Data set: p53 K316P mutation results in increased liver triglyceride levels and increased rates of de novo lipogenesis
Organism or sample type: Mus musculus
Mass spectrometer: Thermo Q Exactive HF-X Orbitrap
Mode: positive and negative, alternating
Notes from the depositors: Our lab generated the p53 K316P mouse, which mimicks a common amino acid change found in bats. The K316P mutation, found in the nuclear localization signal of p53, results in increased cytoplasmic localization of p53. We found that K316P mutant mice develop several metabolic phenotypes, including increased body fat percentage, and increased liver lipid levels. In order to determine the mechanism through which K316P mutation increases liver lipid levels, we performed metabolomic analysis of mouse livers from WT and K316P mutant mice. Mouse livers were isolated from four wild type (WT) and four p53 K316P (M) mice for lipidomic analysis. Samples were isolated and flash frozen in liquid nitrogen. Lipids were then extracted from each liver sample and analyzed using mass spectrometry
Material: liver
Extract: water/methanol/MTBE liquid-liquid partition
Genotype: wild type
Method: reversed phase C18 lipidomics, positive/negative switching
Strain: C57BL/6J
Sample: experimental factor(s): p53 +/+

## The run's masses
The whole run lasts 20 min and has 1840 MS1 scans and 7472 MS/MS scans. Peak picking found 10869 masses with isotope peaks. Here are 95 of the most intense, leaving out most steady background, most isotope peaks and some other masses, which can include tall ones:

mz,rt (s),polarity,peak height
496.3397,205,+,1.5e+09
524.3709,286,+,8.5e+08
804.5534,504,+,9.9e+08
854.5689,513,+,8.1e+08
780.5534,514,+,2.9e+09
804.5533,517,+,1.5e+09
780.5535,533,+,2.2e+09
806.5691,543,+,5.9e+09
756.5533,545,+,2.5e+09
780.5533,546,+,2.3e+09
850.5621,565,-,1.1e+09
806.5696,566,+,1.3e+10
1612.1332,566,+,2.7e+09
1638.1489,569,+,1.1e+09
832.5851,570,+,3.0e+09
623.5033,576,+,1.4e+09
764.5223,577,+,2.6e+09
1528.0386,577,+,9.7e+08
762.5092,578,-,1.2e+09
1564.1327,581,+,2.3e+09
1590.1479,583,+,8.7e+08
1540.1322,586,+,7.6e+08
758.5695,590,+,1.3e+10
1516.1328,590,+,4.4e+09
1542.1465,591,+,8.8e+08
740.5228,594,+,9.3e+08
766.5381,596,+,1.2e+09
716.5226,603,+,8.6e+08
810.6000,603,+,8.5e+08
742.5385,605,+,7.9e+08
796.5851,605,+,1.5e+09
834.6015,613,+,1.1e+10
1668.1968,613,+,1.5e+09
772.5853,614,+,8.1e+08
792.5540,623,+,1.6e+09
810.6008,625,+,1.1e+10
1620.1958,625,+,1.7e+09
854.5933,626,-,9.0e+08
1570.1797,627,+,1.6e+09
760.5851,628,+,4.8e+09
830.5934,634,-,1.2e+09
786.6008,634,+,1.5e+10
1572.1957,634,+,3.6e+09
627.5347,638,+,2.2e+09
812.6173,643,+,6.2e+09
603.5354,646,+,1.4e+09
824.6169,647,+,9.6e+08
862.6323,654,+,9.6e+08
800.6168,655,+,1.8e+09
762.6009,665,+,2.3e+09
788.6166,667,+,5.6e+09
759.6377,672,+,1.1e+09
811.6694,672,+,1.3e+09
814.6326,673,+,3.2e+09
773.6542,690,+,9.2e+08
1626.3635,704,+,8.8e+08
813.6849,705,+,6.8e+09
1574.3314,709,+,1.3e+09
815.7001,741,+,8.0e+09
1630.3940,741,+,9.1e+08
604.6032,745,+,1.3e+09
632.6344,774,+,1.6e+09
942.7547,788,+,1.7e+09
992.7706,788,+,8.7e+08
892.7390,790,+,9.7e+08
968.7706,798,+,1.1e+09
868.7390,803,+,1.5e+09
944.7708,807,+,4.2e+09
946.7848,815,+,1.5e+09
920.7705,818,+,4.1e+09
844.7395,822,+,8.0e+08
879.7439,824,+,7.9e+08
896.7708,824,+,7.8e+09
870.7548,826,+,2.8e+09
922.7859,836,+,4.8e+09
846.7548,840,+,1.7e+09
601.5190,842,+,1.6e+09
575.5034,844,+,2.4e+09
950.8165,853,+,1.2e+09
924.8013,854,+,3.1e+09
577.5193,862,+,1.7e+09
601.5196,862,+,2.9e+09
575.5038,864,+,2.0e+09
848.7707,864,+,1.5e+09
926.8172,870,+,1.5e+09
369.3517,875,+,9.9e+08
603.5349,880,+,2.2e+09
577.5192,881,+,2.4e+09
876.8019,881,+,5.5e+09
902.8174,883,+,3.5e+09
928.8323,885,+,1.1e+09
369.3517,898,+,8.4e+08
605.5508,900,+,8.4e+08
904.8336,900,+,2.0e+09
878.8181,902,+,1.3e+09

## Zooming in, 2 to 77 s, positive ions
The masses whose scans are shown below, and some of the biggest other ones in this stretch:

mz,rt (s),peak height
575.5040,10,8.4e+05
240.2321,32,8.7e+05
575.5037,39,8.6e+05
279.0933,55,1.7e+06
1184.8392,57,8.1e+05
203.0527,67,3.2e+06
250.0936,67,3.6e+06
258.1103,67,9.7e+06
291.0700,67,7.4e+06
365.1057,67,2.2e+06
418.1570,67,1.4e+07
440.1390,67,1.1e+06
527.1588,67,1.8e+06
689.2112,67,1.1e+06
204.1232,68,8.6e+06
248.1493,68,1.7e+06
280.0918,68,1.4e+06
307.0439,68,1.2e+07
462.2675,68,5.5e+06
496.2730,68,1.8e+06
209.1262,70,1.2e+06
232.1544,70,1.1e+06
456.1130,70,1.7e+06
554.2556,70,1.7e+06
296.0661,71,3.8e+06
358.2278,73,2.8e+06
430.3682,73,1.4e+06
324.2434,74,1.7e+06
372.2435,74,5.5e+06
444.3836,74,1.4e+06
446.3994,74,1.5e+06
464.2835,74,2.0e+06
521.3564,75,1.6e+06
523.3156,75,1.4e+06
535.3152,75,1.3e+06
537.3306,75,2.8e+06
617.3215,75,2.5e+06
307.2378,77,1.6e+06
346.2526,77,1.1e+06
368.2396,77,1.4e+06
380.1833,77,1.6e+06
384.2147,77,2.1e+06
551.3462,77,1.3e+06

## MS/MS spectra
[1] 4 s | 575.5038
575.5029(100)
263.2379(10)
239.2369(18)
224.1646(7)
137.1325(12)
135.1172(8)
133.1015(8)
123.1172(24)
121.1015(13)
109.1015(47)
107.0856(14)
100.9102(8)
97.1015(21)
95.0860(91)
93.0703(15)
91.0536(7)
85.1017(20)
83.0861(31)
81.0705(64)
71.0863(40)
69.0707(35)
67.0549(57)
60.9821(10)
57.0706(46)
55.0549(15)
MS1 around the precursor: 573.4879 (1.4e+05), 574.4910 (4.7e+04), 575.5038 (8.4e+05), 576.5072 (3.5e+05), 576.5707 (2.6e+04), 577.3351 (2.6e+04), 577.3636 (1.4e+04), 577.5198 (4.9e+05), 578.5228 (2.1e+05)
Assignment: Ion formula C37H67O4+; adduct and structure open. Confidence 1.00. Likely class: Glycerolipids.
Peak formulas, by exact mass:
- 575.5029 precursor
- 263.2379 C18H31O+
- 239.2369 C16H31O+
- 137.1325 C10H17+
- 135.1172 C10H15+
- 133.1015 C10H13+
- 123.1172 C9H15+
- 121.1015 C9H13+
- 109.1015 C8H13+
- 107.0856 C8H11+
- 97.1015 C7H13+
- 95.0860 C7H11+
- 93.0703 C7H9+
- 91.0536 C7H7+
- 85.1017 C6H13+
- 83.0861 C6H11+
- 81.0705 C6H9+
- 71.0863 C5H11+
- 69.0707 C5H9+
- 67.0549 C5H7+
- 57.0706 C4H9+
- 55.0549 C4H7+

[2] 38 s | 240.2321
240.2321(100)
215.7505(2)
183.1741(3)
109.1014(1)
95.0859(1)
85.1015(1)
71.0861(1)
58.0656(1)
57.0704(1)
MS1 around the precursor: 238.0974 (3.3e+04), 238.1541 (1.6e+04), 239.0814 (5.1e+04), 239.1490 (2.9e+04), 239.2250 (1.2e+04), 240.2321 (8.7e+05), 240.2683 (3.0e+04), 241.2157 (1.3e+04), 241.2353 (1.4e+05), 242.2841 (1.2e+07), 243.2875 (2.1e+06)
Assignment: Ion formula C15H30NO+; adduct and structure open. Confidence 0.93. Likely class: Fatty Acyls.
Ranked candidates:
- 47% N-cyclopropyldodecanamide, CCCCCCCCCCCC(=O)NC1CC1 as [M+H]+
- 8% Lauric isopropanolamide, CCCCCCCCCCCC(=O)NCC(C)O as [M+H-H2O]+
- 45% something else
Peak formulas, by exact mass:
- 240.2321 precursor
- 183.1741 C12H23O+ loss of C3H7N
- 109.1014 C8H13+
- 95.0859 C7H11+
- 85.1015 C6H13+
- 71.0861 C5H11+
- 58.0656 C3H8N+
- 57.0704 C4H9+

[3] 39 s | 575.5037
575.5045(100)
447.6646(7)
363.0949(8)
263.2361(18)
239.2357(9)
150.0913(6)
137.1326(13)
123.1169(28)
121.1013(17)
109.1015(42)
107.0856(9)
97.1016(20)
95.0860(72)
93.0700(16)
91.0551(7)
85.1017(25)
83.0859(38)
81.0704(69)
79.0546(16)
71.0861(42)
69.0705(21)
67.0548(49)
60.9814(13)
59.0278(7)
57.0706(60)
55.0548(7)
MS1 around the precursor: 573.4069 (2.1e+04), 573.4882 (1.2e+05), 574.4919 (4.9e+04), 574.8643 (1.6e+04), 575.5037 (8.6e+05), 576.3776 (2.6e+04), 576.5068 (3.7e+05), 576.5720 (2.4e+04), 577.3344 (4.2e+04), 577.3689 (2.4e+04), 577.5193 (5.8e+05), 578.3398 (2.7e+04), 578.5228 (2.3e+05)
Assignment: Ion formula C37H67O4+; adduct and structure open. Confidence 1.00. Likely class: Glycerolipids.
Peak formulas, by exact mass:
- 575.5045 precursor
- 137.1326 C10H17+
- 123.1169 C9H15+
- 121.1013 C9H13+
- 109.1015 C8H13+
- 107.0856 C8H11+
- 97.1016 C7H13+
- 95.0860 C7H11+
- 93.0700 C7H9+
- 91.0551 C7H7+
- 85.1017 C6H13+
- 83.0859 C6H11+
- 81.0704 C6H9+
- 79.0546 C6H7+
- 71.0861 C5H11+
- 69.0705 C5H9+
- 67.0548 C5H7+
- 57.0706 C4H9+
- 55.0548 C4H7+

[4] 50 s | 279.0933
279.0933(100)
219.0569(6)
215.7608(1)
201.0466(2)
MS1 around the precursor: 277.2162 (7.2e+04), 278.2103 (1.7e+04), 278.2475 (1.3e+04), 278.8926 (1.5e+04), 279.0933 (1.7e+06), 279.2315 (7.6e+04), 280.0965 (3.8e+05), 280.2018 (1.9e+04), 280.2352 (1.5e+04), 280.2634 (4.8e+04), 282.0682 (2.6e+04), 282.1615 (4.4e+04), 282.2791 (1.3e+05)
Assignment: Ion formula C18H16OP+; adduct and structure open. This scan alone may not settle the call.

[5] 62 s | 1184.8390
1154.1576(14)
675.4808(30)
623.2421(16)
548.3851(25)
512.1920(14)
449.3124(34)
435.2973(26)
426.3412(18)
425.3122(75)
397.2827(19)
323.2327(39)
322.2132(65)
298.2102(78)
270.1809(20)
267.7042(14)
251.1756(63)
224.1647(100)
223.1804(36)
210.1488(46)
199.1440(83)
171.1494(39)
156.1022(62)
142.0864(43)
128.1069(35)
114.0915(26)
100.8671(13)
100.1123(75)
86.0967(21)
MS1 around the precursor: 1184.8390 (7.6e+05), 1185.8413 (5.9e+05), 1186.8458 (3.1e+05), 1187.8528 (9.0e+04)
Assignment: Ion formula C62H110N11O11+; adduct and structure open. Confidence 0.92.
Peak formulas, by exact mass:
- 426.3412 C17H44N7O5+
- 323.2327 C16H29N5O2+•
- 322.2132 C17H28N3O3+
- 270.1809 C11H22N6O2+•
- 251.1756 C14H23N2O2+
- 224.1647 C13H22NO2+
- 210.1488 C12H20NO2+
- 199.1440 C10H19N2O2+
- 171.1494 C9H19N2O+
- 156.1022 C8H14NO2+
- 142.0864 C7H12NO2+
- 128.1069 C7H14NO+
- 114.0915 C6H12NO+
- 100.1123 C6H14N+
- 86.0967 C5H12N+

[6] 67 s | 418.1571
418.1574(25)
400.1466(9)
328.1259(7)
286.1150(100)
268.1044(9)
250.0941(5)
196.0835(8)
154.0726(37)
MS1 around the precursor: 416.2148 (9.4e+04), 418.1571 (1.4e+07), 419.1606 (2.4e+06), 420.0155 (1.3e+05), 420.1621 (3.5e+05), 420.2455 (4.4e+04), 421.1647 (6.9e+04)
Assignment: C15H24N5O9+; most likely C15H23N5O9 as [M+H]+. No structure assigned. Confidence 0.79.
Peak formulas, by exact mass:
- 418.1574 precursor
- 400.1466 C15H22N5O8+ loss of H2O
- 328.1259 C12H18N5O6+ loss of C3H6O3
- 250.0941 C10H12N5O3+
- 196.0835 C7H10N5O2+
- 154.0726 C5H8N5O+

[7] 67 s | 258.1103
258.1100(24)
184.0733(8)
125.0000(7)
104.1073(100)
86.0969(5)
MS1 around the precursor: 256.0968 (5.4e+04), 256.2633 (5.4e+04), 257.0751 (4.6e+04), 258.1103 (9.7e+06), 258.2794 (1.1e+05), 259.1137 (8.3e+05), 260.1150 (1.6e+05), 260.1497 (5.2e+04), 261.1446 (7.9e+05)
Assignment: Glycero-3-phosphocholine, C8H21NO6P, [M]+, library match (level 2). SMILES C[N+](C)(C)CCOP(=O)(O)OCC(O)CO. Belongs to Lipids and lipid-like molecules > Glycerophospholipids.
Peak formulas, by exact mass:
- 258.1100 precursor
- 184.0733 C5H15NO4P+ loss of C3H6O2
- 125.0000 C2H6O4P+
- 104.1073 C5H14NO+
- 86.0969 C5H12N+

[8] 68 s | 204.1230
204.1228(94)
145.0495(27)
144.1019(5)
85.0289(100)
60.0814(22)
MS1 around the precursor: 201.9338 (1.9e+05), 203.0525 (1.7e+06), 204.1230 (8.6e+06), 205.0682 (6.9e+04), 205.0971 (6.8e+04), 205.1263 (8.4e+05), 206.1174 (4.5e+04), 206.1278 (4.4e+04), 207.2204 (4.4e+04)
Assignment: Ion formula C9H18NO4+; adduct and structure open. Confidence 1.00. Likely class: Carboxylic acids and derivatives.
Peak formulas, by exact mass:
- 204.1228 precursor
- 145.0495 C6H9O4+ loss of C3H9N
- 144.1019 C7H14NO2+ loss of C2H4O2
- 85.0289 C4H5O2+
- 60.0814 C3H10N+

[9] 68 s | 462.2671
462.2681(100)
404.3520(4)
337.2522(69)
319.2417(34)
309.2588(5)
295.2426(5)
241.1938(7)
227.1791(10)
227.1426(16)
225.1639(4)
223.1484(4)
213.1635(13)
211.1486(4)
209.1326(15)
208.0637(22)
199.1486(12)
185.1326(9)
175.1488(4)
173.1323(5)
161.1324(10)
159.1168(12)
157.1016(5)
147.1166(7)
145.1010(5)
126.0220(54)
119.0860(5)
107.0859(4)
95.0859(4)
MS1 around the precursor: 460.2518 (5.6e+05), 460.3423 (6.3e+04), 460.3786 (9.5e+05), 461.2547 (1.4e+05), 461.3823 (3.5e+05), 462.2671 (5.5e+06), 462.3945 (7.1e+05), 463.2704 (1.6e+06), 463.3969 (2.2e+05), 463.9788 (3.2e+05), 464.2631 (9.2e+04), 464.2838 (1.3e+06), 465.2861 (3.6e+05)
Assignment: Best ion formula, uncertain: C26H40NO4S+.

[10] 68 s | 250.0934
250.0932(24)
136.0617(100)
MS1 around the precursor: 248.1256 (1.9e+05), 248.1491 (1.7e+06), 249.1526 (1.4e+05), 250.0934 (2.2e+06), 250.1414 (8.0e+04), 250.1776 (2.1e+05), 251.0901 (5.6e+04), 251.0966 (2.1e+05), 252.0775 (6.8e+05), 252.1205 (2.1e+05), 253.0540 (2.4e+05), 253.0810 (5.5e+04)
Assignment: Ion formula C10H12N5O3+; adduct and structure open. Another ion of the same compound would help confirm this. Confidence 0.91.
Peak formulas, by exact mass:
- 250.0932 precursor
- 136.0617 C5H6N5+

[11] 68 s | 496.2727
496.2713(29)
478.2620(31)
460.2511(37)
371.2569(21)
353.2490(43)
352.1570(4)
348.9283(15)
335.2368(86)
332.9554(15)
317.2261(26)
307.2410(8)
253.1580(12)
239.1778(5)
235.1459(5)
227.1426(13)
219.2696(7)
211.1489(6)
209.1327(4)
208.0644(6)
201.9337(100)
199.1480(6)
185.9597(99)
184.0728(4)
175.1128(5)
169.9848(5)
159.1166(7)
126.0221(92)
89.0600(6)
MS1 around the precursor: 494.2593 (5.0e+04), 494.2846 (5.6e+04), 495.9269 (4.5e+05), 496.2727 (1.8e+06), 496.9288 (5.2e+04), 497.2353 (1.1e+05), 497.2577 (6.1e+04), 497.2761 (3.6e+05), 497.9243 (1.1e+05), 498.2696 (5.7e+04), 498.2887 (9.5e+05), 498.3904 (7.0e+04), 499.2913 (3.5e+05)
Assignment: Best ion formula, uncertain: C26H42NO6S+.

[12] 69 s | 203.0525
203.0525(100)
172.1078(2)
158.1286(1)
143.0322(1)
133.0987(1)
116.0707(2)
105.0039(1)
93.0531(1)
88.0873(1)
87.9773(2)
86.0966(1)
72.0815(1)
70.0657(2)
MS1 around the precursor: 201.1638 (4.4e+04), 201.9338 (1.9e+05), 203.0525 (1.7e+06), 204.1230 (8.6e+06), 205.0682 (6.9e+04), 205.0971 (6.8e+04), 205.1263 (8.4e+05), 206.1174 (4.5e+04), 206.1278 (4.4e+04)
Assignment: Mass differences fit C2H4O2 to 143.0322. Formula: undetermined. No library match.

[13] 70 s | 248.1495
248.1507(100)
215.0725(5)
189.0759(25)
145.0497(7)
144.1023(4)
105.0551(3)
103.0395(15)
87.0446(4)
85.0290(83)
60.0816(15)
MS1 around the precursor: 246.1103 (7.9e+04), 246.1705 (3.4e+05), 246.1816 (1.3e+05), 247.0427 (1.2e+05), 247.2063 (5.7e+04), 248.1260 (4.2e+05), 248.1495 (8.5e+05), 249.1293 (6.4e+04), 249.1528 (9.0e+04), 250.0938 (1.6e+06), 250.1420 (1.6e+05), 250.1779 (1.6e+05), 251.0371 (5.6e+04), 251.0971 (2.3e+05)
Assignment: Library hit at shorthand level: CAR 4:0;O | C11H21NO5 | [M+H]+. (acylcarnitine).
Peak formulas, by exact mass:
- 248.1507 precursor
- 189.0759 C8H13O5+ loss of C3H9N
- 144.1023 C7H14NO2+
- 103.0395 C4H7O3+
- 85.0290 C4H5O2+
- 60.0816 C3H10N+

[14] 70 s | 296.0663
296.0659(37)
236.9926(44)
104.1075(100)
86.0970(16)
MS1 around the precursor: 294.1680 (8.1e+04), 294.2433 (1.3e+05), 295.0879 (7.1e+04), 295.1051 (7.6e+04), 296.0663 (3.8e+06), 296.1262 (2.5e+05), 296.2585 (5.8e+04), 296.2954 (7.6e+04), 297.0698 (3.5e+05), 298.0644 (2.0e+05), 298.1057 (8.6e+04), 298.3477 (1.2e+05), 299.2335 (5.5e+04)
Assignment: C8H20NO6P, seen as [M+K]+; assigned to Glycero-3-phosphocholine, C[N+](C)(C)CCOP(=O)([O-])OCC(O)CO. Confidence 0.95. Likely class: Glycerophospholipids.
Ranked candidates for C8H20NO6P [M+K]+:
- 95% Glycero-3-phosphocholine, C[N+](C)(C)CCOP(=O)([O-])OCC(O)CO
- 5% something else
Peak formulas, by exact mass:
- 296.0659 precursor
- 236.9926 C5H11KO6P+ loss of C3H9N
- 104.1075 C5H14NO+ choline
- 86.0970 C5H12N+

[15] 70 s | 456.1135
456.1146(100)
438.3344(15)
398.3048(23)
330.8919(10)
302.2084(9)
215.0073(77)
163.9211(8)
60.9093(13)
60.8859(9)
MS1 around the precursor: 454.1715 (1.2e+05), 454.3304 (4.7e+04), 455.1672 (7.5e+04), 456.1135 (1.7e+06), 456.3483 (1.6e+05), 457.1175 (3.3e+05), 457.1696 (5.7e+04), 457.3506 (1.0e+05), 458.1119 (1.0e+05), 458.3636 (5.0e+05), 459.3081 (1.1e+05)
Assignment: Best ion formula, uncertain: C15H23KN5O9+. Another ion of the same compound would help confirm this.

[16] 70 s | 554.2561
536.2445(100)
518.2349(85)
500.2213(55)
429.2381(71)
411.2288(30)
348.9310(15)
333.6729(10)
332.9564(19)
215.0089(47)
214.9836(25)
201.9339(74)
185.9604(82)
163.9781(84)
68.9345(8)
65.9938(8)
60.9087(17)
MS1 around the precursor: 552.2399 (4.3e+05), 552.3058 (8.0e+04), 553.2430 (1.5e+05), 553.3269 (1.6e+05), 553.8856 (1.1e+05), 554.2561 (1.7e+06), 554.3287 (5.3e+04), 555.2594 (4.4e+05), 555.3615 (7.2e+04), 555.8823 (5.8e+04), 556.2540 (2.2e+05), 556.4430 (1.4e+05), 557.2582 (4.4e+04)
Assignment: Best ion formula, uncertain: C26H45KNO7S+. Another ion of the same compound would help confirm this. Confidence 0.58.
Peak formulas, by exact mass:
- 536.2445 C26H43KNO6S+ loss of H2O
- 518.2349 C26H41KNO5S+ loss of 2 H2O
- 163.9781 C2H7KNO3S+

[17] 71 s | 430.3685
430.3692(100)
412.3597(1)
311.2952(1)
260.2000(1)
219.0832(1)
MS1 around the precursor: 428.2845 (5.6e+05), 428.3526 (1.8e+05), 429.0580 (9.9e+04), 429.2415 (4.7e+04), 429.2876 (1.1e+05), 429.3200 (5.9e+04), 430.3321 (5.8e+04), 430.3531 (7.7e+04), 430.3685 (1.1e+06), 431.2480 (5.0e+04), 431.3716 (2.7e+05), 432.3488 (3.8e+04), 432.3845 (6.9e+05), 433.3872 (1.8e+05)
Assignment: Ion formula C28H48NO2+; adduct and structure open. Confidence 0.96.
Peak formulas, by exact mass:
- 430.3692 precursor
- 412.3597 C28H46NO+ loss of H2O
- 311.2952 C20H39O2+

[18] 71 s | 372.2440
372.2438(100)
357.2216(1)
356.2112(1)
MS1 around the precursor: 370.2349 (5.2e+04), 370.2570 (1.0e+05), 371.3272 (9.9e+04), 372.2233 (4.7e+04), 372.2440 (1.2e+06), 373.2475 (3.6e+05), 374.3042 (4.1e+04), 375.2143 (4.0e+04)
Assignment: Ion formula C25H30N3+; adduct and structure open. Confidence 1.00.
Peak formulas, by exact mass:
- 372.2438 precursor
- 357.2216 C24H27N3+•

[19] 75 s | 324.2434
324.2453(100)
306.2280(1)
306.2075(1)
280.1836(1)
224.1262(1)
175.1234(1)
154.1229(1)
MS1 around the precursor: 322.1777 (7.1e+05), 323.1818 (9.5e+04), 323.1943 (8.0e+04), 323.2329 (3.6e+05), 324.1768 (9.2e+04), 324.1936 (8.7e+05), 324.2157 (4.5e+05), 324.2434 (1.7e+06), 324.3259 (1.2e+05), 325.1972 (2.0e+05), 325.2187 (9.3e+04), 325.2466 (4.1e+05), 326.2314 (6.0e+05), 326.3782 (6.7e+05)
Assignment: Tentatively 4-[4-(diethylamino)benzenecarboximidoyl]-N,N-diethylaniline, CCN(CC)c1ccc(C(=N)c2ccc(N(CC)CC)cc2)cc1 (C21H29N3, [M+H]+).

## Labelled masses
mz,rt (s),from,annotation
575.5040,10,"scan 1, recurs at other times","C37H67O4+ (perhaps background, or a peak's tail)"
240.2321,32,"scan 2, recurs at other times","C15H30NO+ (perhaps background, or a peak's tail)"
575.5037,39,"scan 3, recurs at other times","C37H67O4+ (perhaps background, or a peak's tail)"
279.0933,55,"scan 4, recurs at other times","probably C18H16OP+ (perhaps background, or a peak's tail)"
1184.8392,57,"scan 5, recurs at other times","C62H110N11O11+ (perhaps background, or a peak's tail)"
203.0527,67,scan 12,unassigned
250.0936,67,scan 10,probably C10H12N5O3+
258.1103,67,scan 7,"putatively Glycero-3-phosphocholine, C8H21NO6P [M]+"
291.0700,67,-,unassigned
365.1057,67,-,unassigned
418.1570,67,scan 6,probably C15H23N5O9 [M+H]+
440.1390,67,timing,probably [M+Na]+ of the molecule that gives 418.1570 (C15H23N5O9)
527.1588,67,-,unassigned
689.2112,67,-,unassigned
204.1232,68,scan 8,C9H18NO4+
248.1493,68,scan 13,"putatively CAR 4:0;O, C11H21NO5 [M+H]+"
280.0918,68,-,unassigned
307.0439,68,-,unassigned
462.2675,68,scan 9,tentatively C26H40NO4S+
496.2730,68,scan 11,tentatively C26H42NO6S+
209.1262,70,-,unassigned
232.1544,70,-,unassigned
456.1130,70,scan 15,tentatively C15H23KN5O9+
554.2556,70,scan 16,tentatively C26H45KNO7S+
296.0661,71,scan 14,"Glycero-3-phosphocholine, C8H20NO6P [M+K]+"
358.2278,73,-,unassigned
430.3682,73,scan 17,C28H48NO2+
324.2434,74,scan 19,"tentatively 4-[4-(diethylamino)benzenecarboximidoyl]-N,N-diethylaniline, C21H29N3 [M+H]+, usually a lab contaminant"
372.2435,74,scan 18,C25H30N3+
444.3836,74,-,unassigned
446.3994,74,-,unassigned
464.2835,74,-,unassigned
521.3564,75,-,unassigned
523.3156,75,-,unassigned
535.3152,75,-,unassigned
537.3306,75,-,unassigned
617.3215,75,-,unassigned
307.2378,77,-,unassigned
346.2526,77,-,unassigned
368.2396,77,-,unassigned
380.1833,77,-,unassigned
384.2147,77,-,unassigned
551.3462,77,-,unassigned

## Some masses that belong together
- At 67 s, 2 masses probably come from one molecule, C15H23N5O9: 418.1570 [M+H]+ and 440.1390 [M+Na]+.